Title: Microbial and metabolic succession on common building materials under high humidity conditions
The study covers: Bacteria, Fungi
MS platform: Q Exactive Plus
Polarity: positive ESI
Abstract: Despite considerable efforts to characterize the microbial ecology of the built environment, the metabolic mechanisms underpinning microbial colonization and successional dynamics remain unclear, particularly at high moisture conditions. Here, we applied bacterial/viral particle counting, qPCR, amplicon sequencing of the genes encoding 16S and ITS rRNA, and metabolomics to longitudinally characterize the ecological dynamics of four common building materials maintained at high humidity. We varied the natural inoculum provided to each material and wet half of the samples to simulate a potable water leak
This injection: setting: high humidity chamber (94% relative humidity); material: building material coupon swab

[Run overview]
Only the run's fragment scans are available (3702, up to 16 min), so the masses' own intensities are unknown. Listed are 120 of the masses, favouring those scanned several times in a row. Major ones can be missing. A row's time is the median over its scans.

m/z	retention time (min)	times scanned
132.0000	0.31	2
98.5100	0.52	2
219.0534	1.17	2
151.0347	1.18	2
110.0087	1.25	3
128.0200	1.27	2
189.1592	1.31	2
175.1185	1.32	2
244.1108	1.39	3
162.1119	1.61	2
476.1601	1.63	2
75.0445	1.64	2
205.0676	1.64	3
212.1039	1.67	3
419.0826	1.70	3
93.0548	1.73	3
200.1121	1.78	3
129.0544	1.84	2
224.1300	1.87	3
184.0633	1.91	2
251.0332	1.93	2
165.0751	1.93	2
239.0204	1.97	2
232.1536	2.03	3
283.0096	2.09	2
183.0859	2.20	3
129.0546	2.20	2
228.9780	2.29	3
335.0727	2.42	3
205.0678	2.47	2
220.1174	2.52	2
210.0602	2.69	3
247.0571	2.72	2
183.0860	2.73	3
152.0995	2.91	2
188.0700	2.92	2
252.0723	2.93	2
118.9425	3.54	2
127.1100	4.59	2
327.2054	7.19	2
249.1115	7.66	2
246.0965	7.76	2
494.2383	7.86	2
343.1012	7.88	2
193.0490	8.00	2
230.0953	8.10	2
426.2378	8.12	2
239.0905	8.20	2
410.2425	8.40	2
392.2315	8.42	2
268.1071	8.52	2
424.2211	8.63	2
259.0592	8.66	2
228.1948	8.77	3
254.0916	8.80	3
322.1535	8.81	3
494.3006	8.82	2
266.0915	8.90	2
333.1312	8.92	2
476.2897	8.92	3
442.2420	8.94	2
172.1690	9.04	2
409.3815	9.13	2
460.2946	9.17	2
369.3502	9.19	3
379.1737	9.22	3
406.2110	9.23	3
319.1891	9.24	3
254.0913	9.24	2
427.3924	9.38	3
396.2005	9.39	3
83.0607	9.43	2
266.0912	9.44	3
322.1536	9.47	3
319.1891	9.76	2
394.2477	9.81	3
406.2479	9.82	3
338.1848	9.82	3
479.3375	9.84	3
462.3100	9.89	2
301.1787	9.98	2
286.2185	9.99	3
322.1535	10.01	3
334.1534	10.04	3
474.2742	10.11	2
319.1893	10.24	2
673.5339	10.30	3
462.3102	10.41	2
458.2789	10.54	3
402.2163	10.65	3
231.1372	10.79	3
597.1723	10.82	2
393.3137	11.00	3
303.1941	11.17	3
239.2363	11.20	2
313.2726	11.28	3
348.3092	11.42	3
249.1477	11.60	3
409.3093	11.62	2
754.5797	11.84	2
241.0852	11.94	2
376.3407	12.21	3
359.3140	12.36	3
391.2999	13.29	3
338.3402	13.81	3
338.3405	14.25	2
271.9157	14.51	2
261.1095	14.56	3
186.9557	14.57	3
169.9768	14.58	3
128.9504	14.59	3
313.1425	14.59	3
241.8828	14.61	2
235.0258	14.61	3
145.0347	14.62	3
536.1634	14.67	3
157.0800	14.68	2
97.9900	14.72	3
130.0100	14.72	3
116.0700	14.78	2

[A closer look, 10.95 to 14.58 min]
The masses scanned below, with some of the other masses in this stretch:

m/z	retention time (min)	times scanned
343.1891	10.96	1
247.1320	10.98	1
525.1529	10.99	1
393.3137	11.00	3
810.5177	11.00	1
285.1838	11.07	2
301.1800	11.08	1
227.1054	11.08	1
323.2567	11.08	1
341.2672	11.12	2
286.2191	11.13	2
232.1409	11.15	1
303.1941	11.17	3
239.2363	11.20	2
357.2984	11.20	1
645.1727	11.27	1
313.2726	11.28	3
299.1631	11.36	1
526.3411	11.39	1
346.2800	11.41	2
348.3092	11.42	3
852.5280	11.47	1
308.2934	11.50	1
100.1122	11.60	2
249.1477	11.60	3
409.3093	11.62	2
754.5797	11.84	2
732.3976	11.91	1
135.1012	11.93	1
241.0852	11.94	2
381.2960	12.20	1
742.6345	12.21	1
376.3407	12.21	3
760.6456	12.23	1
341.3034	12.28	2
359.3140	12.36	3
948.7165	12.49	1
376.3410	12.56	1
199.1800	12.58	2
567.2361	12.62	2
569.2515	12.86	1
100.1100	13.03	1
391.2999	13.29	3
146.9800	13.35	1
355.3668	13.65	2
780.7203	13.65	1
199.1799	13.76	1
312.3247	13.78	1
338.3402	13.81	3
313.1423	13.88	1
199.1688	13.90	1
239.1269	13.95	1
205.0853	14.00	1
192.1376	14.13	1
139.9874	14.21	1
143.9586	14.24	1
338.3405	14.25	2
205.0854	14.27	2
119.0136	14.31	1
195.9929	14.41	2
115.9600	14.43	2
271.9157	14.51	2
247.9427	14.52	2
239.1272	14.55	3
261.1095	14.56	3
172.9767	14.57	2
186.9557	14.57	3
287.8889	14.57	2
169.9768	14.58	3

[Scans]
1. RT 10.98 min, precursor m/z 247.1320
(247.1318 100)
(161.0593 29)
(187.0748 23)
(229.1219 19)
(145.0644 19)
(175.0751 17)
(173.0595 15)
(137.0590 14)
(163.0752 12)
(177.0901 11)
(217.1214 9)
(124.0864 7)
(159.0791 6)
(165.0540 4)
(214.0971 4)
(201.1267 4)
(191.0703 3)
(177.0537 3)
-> Ion formula C15H19O3+; adduct and structure open. Confidence 1.00.
Peak assignments: 247.1318 = C15H19O3+ precursor | 229.1219 = C15H17O2+ (loss of H2O) | 217.1214 = C14H17O2+ (loss of CH2O) | 201.1267 = C14H17O+ (loss of CH2O2) | 191.0703 = C11H11O3+ (loss of C4H8) | 187.0748 = C12H11O2+ (loss of C3H8O) | 177.0901 = C11H13O2+ (loss of C4H6O) | 177.0537 = C10H9O3+ (loss of C5H10) | 175.0751 = C11H11O2+ (loss of C4H8O) | 173.0595 = C11H9O2+ (loss of C4H10O) | 165.0540 = C9H9O3+ (loss of C6H10) | 163.0752 = C10H11O2+ (loss of C5H8O) | 161.0593 = C10H9O2+ (loss of C5H10O) | 145.0644 = C10H9O+ | 137.0590 = C8H9O2+

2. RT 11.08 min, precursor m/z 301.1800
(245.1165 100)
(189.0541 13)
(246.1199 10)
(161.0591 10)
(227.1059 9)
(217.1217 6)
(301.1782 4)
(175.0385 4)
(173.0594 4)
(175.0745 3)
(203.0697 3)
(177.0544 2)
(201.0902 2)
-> C19H24O3, [M+H]+, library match (level 2). SMILES CCCC=CC=Cc1c(O)cc(C=CC(C)C)c(O)c1C=O.
Peak assignments: 301.1782 = C19H25O3+ precursor | 245.1165 = C15H17O3+ (loss of C4H8) | 227.1059 = C15H15O2+ (loss of C4H10O) | 217.1217 = C14H17O2+ (loss of C5H8O) | 203.0697 = C12H11O3+ (loss of C7H14) | 189.0541 = C11H9O3+ | 175.0745 = C11H11O2+ | 175.0385 = C10H7O3+ | 173.0594 = C11H9O2+ | 161.0591 = C10H9O2+

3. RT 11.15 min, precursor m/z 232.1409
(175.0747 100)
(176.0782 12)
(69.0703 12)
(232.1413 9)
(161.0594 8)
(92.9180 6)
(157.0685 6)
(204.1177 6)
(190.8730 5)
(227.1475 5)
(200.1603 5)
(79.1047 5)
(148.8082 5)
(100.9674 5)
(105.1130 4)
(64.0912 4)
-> C15H19O2+; most likely C15H18O2 as [M+H]+. No structure assigned. The selected precursor is its M+1 isotope peak. Confidence 0.74.

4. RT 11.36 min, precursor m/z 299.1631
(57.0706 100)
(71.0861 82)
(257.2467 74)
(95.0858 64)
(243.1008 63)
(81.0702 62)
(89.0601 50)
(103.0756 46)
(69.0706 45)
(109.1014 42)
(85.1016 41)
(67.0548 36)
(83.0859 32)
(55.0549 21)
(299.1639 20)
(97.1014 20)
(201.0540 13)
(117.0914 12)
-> Ion formula probably C19H23O3+. The call may need more than this one scan. Confidence 0.72.
Peak assignments: 299.1639 = C19H23O3+ precursor | 243.1008 = C15H15O3+ (loss of C4H8) | 201.0540 = C12H9O3+ (loss of C7H14) | 117.0914 = C6H13O2+ | 109.1014 = C8H13+ | 103.0756 = C5H11O2+ | 97.1014 = C7H13+ | 95.0858 = C7H11+ | 85.1016 = C6H13+ | 83.0859 = C6H11+ | 81.0702 = C6H9+ | 71.0861 = C5H11+ | 69.0706 = C5H9+ | 67.0548 = C5H7+ | 57.0706 = C4H9+ | 55.0549 = C4H7+

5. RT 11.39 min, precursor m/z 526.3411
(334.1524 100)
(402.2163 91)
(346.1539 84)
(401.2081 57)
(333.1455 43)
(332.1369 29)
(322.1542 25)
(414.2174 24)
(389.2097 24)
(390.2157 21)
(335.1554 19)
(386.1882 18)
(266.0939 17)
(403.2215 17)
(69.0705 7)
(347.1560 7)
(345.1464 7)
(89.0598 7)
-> C34H44N3O2+; most likely C34H43N3O2 as [M+H]+. No structure assigned. Confidence 0.98.
Structure candidates for C34H43N3O2 [M+H]+, most likely first: 0.13 C=CC(C)(C)c1[nH]c2c(CC=C(C)C)cc(CC=C(C)C)c(CC=C(C)C)c2c1C=c1[nH]c(=O)c(=C)[nH]c1=O (in silico) | 0.87 something else
Peak assignments: 414.2174 = C26H28N3O2+ | 402.2163 = C25H28N3O2+ | 401.2081 = C25H27N3O2+• | 390.2157 = C24H28N3O2+ | 389.2097 = C24H27N3O2+• | 386.1882 = C24H24N3O2+ | 346.1539 = C21H20N3O2+ | 333.1455 = C20H19N3O2+• | 322.1542 = C19H20N3O2+ | 69.0705 = C5H9+

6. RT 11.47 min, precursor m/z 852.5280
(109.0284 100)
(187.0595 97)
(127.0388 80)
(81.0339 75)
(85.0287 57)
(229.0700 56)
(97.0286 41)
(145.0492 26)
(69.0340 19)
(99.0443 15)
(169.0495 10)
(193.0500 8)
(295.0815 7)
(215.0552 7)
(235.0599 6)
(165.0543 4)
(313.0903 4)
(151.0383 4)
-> By mass alone: 99.0443 C5H7O2+, 97.0286 C5H5O2+, 85.0287 C4H5O2+, 81.0339 C5H5O+, 69.0340 C4H5O+. Formula: undetermined. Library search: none.

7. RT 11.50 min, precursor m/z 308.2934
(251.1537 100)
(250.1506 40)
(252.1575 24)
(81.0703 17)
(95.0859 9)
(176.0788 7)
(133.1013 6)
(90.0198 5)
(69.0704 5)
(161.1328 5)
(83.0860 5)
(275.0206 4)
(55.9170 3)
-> Ion formula probably C20H38NO+. Some main peaks are unassigned, so the spectrum may be mixed.

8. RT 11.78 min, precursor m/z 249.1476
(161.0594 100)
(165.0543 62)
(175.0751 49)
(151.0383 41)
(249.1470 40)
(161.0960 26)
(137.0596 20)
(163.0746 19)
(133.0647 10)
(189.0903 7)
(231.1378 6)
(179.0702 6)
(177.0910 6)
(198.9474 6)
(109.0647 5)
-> Ion formula C15H21O3+; adduct and structure open. Confidence 1.00.
Peak assignments: 249.1470 = C15H21O3+ precursor | 231.1378 = C15H19O2+ (loss of H2O) | 189.0903 = C12H13O2+ (loss of C3H8O) | 179.0702 = C10H11O3+ (loss of C5H10) | 177.0910 = C11H13O2+ (loss of C4H8O) | 175.0751 = C11H11O2+ (loss of C4H10O) | 165.0543 = C9H9O3+ (loss of C6H12) | 163.0746 = C10H11O2+ (loss of C5H10O) | 161.0960 = C11H13O+ (loss of C4H8O2) | 161.0594 = C10H9O2+ (loss of C5H12O) | 151.0383 = C8H7O3+ (loss of C7H14) | 137.0596 = C8H9O2+ | 133.0647 = C9H9O+ | 109.0647 = C7H9O+

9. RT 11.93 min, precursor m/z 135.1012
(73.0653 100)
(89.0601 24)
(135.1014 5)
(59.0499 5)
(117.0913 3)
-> Ion formula C6H15O3+; adduct and structure open. Confidence 1.00. Class: Organooxygen compounds.
Peak assignments: 135.1014 = C6H15O3+ precursor | 89.0601 = C4H9O2+ (loss of C2H6O) | 73.0653 = C4H9O+ (loss of C2H6O2) | 59.0499 = C3H7O+ (loss of C3H8O2)

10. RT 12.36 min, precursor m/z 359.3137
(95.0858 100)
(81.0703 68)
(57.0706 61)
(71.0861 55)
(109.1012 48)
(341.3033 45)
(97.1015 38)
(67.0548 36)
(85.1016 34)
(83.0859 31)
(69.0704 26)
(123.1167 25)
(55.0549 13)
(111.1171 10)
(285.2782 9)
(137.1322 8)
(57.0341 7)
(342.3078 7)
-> MG 18:0, C21H42O4, [M+H]+ (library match).
Peak assignments: 341.3033 = C21H41O3+ (loss of H2O) | 285.2782 = C18H37O2+ (loss of C3H6O2) | 137.1322 = C10H17+ | 123.1167 = C9H15+ | 111.1171 = C8H15+ | 109.1012 = C8H13+ | 97.1015 = C7H13+ | 95.0858 = C7H11+ | 85.1016 = C6H13+ | 83.0859 = C6H11+ | 81.0703 = C6H9+ | 71.0861 = C5H11+ | 69.0704 = C5H9+ | 67.0548 = C5H7+ | 57.0706 = C4H9+ | 57.0341 = C3H5O+ | 55.0549 = C4H7+

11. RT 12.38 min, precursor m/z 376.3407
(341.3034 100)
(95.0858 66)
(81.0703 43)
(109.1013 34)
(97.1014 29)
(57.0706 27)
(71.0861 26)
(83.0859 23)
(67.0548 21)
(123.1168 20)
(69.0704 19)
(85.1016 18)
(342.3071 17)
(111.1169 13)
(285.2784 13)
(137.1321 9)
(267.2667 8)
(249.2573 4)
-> C21H42O4, seen as [M+NH4]+: MG 18:0.
Peak assignments: 341.3034 = C21H41O3+ (loss of H2O + NH3) | 285.2784 = C18H37O2+ (loss of C3H9NO2) | 267.2667 = C18H35O+ | 249.2573 = C18H33+ | 137.1321 = C10H17+ | 123.1168 = C9H15+ | 111.1169 = C8H15+ | 109.1013 = C8H13+ | 97.1014 = C7H13+ | 95.0858 = C7H11+ | 85.1016 = C6H13+ | 83.0859 = C6H11+ | 81.0703 = C6H9+ | 71.0861 = C5H11+

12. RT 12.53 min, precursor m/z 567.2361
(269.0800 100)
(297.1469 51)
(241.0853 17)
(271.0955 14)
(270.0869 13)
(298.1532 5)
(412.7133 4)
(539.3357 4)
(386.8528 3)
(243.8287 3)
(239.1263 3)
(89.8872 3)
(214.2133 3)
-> C35H35O7+; most likely C35H34O7 as [M+H]+. No structure assigned. Confidence 0.71.
Peak assignments: 297.1469 = C19H21O3+ | 271.0955 = C16H15O4+ | 270.0869 = C16H14O4+• | 269.0800 = C16H13O4+ | 241.0853 = C15H13O3+

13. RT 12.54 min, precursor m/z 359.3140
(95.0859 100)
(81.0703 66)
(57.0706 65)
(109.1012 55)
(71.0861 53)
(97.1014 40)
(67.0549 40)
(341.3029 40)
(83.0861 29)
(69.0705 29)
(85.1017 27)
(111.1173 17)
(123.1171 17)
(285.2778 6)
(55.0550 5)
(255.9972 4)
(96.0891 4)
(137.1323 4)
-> [M+H]+ of MG 18:0, C21H42O4; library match, given at the level the spectrum supports. Branching and the place of the chain on the backbone are not determined.
Peak assignments: 341.3029 = C21H41O3+ (loss of H2O) | 285.2778 = C18H37O2+ (loss of C3H6O2) | 137.1323 = C10H17+ | 123.1171 = C9H15+ | 111.1173 = C8H15+ | 109.1012 = C8H13+ | 97.1014 = C7H13+ | 95.0859 = C7H11+ | 85.1017 = C6H13+ | 83.0861 = C6H11+ | 81.0703 = C6H9+ | 71.0861 = C5H11+ | 69.0705 = C5H9+ | 67.0549 = C5H7+ | 57.0706 = C4H9+ | 55.0550 = C4H7+

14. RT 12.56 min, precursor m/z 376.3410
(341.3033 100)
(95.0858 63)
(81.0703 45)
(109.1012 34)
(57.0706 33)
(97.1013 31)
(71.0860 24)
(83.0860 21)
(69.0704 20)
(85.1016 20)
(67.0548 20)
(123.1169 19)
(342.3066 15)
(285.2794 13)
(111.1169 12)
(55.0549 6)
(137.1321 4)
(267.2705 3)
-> C21H42O4, [M+NH4]+: MG 18:0 or an isomer (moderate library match). Branching and the place of the chain on the backbone are not determined.
Peak assignments: 341.3033 = C21H41O3+ (loss of H2O + NH3) | 285.2794 = C18H37O2+ (loss of C3H9NO2) | 137.1321 = C10H17+ | 123.1169 = C9H15+ | 111.1169 = C8H15+ | 109.1012 = C8H13+ | 97.1013 = C7H13+ | 95.0858 = C7H11+ | 85.1016 = C6H13+ | 83.0860 = C6H11+ | 81.0703 = C6H9+ | 71.0860 = C5H11+

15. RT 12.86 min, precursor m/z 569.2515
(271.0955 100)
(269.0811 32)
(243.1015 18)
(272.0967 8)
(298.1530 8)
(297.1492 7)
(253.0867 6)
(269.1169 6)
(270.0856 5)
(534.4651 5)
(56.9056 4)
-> Ion formula probably C35H37O7+. Confidence 0.53.
Peak assignments: 297.1492 = C19H21O3+ | 271.0955 = C16H15O4+ | 269.1169 = C17H17O3+ | 269.0811 = C16H13O4+ | 253.0867 = C16H13O3+ | 243.1015 = C15H15O3+

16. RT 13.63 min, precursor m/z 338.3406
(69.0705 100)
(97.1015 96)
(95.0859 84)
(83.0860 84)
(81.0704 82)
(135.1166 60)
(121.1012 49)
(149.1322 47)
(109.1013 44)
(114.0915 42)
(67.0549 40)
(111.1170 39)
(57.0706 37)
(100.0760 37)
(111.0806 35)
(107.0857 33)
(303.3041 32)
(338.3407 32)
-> Ion formula C22H44NO+; adduct and structure open. Confidence 1.00.
Peak assignments: 338.3407 = C22H44NO+ precursor | 303.3041 = C22H39+ (loss of H2O + NH3) | 149.1322 = C11H17+ | 135.1166 = C10H15+ | 121.1012 = C9H13+ | 114.0915 = C6H12NO+ | 111.1170 = C8H15+ | 111.0806 = C7H11O+ | 109.1013 = C8H13+ | 107.0857 = C8H11+ | 100.0760 = C5H10NO+ | 97.1015 = C7H13+ | 95.0859 = C7H11+ | 83.0860 = C6H11+ | 81.0704 = C6H9+ | 69.0705 = C5H9+ | 67.0549 = C5H7+ | 57.0706 = C4H9+

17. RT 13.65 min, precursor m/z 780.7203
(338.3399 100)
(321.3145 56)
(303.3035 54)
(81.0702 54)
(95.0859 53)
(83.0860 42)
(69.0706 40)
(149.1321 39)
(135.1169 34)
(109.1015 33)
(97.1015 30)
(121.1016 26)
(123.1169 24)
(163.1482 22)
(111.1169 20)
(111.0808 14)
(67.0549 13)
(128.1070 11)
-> By mass alone: 163.1482 C12H19+, 149.1321 C11H17+, 135.1169 C10H15+, 128.1070 C7H14NO+, 123.1169 C9H15+, 121.1016 C9H13+, 111.1169 C8H15+, 111.0808 C7H11O+, 109.1015 C8H13+, 97.1015 C7H13+, 95.0859 C7H11+, 83.0860 C6H11+, 81.0702 C6H9+, 69.0706 C5H9+, 67.0549 C5H7+. Formula: undetermined. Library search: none.

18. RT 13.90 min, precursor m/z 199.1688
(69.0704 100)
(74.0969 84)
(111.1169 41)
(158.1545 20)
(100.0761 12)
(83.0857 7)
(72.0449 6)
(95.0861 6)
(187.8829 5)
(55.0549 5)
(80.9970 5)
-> C12H23O2+; most likely C12H22O2 as [M+H]+. No structure assigned. Confidence 0.97.
Peak assignments: 111.1169 = C8H15+ (loss of C4H8O2) | 95.0861 = C7H11+ | 83.0857 = C6H11+ | 69.0704 = C5H9+ | 55.0549 = C4H7+

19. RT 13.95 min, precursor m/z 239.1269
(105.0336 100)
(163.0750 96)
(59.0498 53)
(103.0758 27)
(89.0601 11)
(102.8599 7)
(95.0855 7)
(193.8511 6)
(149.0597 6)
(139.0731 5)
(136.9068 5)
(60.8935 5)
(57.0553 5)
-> C13H19O4+; most likely C13H18O4 as [M+H]+. No structure assigned. Confidence 0.97.
Structure candidates for C13H18O4 [M+H]+, most likely first: 0.14 2-[2-(2-methoxyethoxy)ethoxy]-1-phenylethanone, COCCOCCOCC(=O)c1ccccc1 | 0.09 1-(2-hydroxypropoxy)propan-2-yl benzoate, CC(O)COCC(C)OC(=O)c1ccccc1 | 0.77 something else
Peak assignments: 163.0750 = C10H11O2+ (loss of C3H8O2) | 149.0597 = C9H9O2+ (loss of C4H10O2) | 105.0336 = C7H5O+ | 103.0758 = C5H11O2+ | 95.0855 = C7H11+ | 89.0601 = C4H9O2+ | 59.0498 = C3H7O+

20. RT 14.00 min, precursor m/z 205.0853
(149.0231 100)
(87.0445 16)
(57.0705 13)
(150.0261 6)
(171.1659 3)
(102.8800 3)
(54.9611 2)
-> Ion formula C12H13O3+; adduct and structure open. Confidence 1.00.
Peak assignments: 149.0231 = C8H5O3+ (loss of C4H8) | 87.0445 = C4H7O2+ | 57.0705 = C4H9+

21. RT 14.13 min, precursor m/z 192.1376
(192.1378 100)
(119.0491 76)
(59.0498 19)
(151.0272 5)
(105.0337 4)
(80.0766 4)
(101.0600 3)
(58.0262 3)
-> Ion formula C12H18NO+; adduct and structure open. Confidence 1.00.
Peak assignments: 192.1378 = C12H18NO+ precursor | 119.0491 = C8H7O+ (loss of C4H11N) | 105.0337 = C7H5O+ (loss of C5H13N) | 59.0498 = C3H7O+

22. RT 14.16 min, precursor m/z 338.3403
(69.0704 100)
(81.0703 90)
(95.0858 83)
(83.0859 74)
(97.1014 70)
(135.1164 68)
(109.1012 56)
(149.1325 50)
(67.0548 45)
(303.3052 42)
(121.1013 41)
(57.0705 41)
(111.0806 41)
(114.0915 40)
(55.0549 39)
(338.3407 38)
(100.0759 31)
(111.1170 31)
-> C22H43NO, seen as [M+H]+: FA 22:1 amide. The chain is known only by its carbons and double bonds.
Peak assignments: 338.3407 = C22H44NO+ precursor | 303.3052 = C22H39+ (loss of H2O + NH3) | 149.1325 = C11H17+ | 135.1164 = C10H15+ | 121.1013 = C9H13+ | 114.0915 = C6H12NO+ | 111.1170 = C8H15+ | 111.0806 = C7H11O+ | 109.1012 = C8H13+ | 100.0759 = C5H10NO+ | 97.1014 = C7H13+ | 95.0858 = C7H11+ | 83.0859 = C6H11+ | 81.0703 = C6H9+ | 69.0704 = C5H9+ | 67.0548 = C5H7+ | 57.0705 = C4H9+ | 55.0549 = C4H7+

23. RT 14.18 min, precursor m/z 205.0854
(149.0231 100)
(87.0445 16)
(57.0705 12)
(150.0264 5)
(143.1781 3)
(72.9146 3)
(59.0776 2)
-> Ion formula C12H13O3+; adduct and structure open. Confidence 1.00.
Peak assignments: 149.0231 = C8H5O3+ (loss of C4H8) | 87.0445 = C4H7O2+ | 57.0705 = C4H9+

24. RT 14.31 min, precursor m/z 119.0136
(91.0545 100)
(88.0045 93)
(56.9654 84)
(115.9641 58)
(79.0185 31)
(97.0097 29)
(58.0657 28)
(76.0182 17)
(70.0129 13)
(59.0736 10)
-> By mass alone: 79.0185 C5H3O+. Formula: undetermined. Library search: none.

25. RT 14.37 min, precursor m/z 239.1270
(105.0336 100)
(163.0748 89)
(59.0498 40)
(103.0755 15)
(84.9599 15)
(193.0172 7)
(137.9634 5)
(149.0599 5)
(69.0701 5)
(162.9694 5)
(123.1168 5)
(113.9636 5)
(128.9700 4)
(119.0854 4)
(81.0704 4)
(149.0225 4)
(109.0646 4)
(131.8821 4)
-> C13H19O4+; most likely C13H18O4 as [M+H]+. No structure assigned. Confidence 0.96.
Structure candidates for C13H18O4 [M+H]+, most likely first: 0.14 2-[2-(2-methoxyethoxy)ethoxy]-1-phenylethanone, COCCOCCOCC(=O)c1ccccc1 | 0.09 1-(2-hydroxypropoxy)propan-2-yl benzoate, CC(O)COCC(C)OC(=O)c1ccccc1 | 0.77 something else
Peak assignments: 163.0748 = C10H11O2+ (loss of C3H8O2) | 149.0599 = C9H9O2+ (loss of C4H10O2) | 123.1168 = C9H15+ | 119.0854 = C9H11+ | 109.0646 = C7H9O+ | 105.0336 = C7H5O+ | 103.0755 = C5H11O2+ | 81.0704 = C6H9+ | 69.0701 = C5H9+ | 59.0498 = C3H7O+

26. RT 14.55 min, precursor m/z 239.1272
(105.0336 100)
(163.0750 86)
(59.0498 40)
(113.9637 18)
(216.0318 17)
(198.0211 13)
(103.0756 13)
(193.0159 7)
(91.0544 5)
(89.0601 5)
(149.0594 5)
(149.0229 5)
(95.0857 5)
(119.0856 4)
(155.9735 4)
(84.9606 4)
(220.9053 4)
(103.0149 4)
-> C13H19O4+; most likely C13H18O4 as [M+H]+. No structure assigned. Confidence 0.96.
Structure candidates for C13H18O4 [M+H]+, most likely first: 0.14 2-[2-(2-methoxyethoxy)ethoxy]-1-phenylethanone, COCCOCCOCC(=O)c1ccccc1 | 0.09 1-(2-hydroxypropoxy)propan-2-yl benzoate, CC(O)COCC(C)OC(=O)c1ccccc1 | 0.77 something else
Peak assignments: 163.0750 = C10H11O2+ (loss of C3H8O2) | 149.0594 = C9H9O2+ (loss of C4H10O2) | 119.0856 = C9H11+ | 105.0336 = C7H5O+ | 103.0756 = C5H11O2+ | 95.0857 = C7H11+ | 91.0544 = C7H7+ | 89.0601 = C4H9O2+ | 59.0498 = C3H7O+

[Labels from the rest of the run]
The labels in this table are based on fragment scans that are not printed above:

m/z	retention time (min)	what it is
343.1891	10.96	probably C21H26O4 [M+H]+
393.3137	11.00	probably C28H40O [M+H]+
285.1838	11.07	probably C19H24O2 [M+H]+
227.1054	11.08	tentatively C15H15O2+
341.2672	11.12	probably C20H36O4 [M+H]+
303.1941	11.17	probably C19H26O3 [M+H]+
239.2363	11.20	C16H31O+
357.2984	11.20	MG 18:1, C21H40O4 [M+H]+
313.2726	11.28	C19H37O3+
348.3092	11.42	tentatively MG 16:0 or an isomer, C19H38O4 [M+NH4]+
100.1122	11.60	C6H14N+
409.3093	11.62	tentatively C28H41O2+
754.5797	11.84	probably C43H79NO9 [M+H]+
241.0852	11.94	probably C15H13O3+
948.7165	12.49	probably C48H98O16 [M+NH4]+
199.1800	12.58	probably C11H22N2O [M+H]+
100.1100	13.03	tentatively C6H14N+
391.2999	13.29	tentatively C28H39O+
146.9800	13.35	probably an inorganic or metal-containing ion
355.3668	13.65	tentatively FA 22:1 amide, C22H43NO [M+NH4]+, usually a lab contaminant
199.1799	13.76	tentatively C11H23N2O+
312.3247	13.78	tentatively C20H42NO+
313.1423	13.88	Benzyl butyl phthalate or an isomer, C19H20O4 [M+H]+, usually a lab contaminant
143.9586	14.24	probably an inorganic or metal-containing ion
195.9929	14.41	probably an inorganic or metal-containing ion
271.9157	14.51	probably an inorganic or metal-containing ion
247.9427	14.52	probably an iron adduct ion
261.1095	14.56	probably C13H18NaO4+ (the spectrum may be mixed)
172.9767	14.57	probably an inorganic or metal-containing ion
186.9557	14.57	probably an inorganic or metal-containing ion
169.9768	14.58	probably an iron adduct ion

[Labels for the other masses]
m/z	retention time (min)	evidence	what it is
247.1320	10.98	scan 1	C15H19O3+
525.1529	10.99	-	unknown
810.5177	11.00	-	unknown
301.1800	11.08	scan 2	putatively CCCC=CC=Cc1c(O)cc(C=CC(C)C)c(O)c1C=O, C19H24O3 [M+H]+
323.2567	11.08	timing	probably [M+H-H2O]+ of the molecule that gives 341.2672 (C20H36O4)
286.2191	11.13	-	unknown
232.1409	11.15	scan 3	perhaps an isotope peak of C15H19O2+
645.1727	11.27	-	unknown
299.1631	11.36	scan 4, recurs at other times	tentatively C19H23O3+ (perhaps background, or a peak's tail)
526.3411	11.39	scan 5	probably C34H43N3O2 [M+H]+
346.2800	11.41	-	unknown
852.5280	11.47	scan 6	unknown
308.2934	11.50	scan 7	tentatively C20H38NO+ (the spectrum may be mixed)
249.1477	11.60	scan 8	C15H21O3+
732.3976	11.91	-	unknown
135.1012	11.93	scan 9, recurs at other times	C6H15O3+ (perhaps background, or a peak's tail)
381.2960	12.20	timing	probably [M+Na]+ of the molecule that gives 376.3407 (putatively MG 18:0)
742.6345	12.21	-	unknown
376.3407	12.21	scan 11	putatively MG 18:0, C21H42O4 [M+NH4]+
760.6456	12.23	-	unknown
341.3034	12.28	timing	probably [M+H-H2O]+ of the molecule that gives 376.3407 (putatively MG 18:0)
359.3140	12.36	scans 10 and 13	putatively MG 18:0, C21H42O4 [M+H]+
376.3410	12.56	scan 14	tentatively MG 18:0 or an isomer, C21H42O4 [M+NH4]+
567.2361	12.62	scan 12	probably C35H34O7 [M+H]+
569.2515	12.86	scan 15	tentatively C35H37O7+
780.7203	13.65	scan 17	unknown
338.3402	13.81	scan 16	C22H44NO+
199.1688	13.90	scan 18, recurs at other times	probably C12H22O2 [M+H]+ (perhaps background, or a peak's tail)
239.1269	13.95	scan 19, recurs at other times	probably C13H18O4 [M+H]+ (perhaps background, or a peak's tail)
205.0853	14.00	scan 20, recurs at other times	C12H13O3+ (perhaps background, or a peak's tail)
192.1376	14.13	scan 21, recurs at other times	C12H18NO+ (perhaps background, or a peak's tail)
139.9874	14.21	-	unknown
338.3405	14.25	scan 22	putatively FA 22:1 amide, C22H43NO [M+H]+, usually a lab contaminant
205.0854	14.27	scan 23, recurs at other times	C12H13O3+ (perhaps background, or a peak's tail)
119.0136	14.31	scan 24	unknown
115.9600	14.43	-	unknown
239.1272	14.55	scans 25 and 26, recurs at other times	probably C13H18O4 [M+H]+ (perhaps background, or a peak's tail)
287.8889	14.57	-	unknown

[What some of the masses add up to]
- At 11.12 min, 2 masses probably come from one molecule, C20H36O4: 341.2672 [M+H]+ and 323.2567 [M+H-H2O]+.
- At 12.21 min, 3 masses probably come from one molecule, putatively MG 18:0 (C21H42O4): 376.3407 [M+NH4]+, 381.2960 [M+Na]+ and 341.3034 [M+H-H2O]+.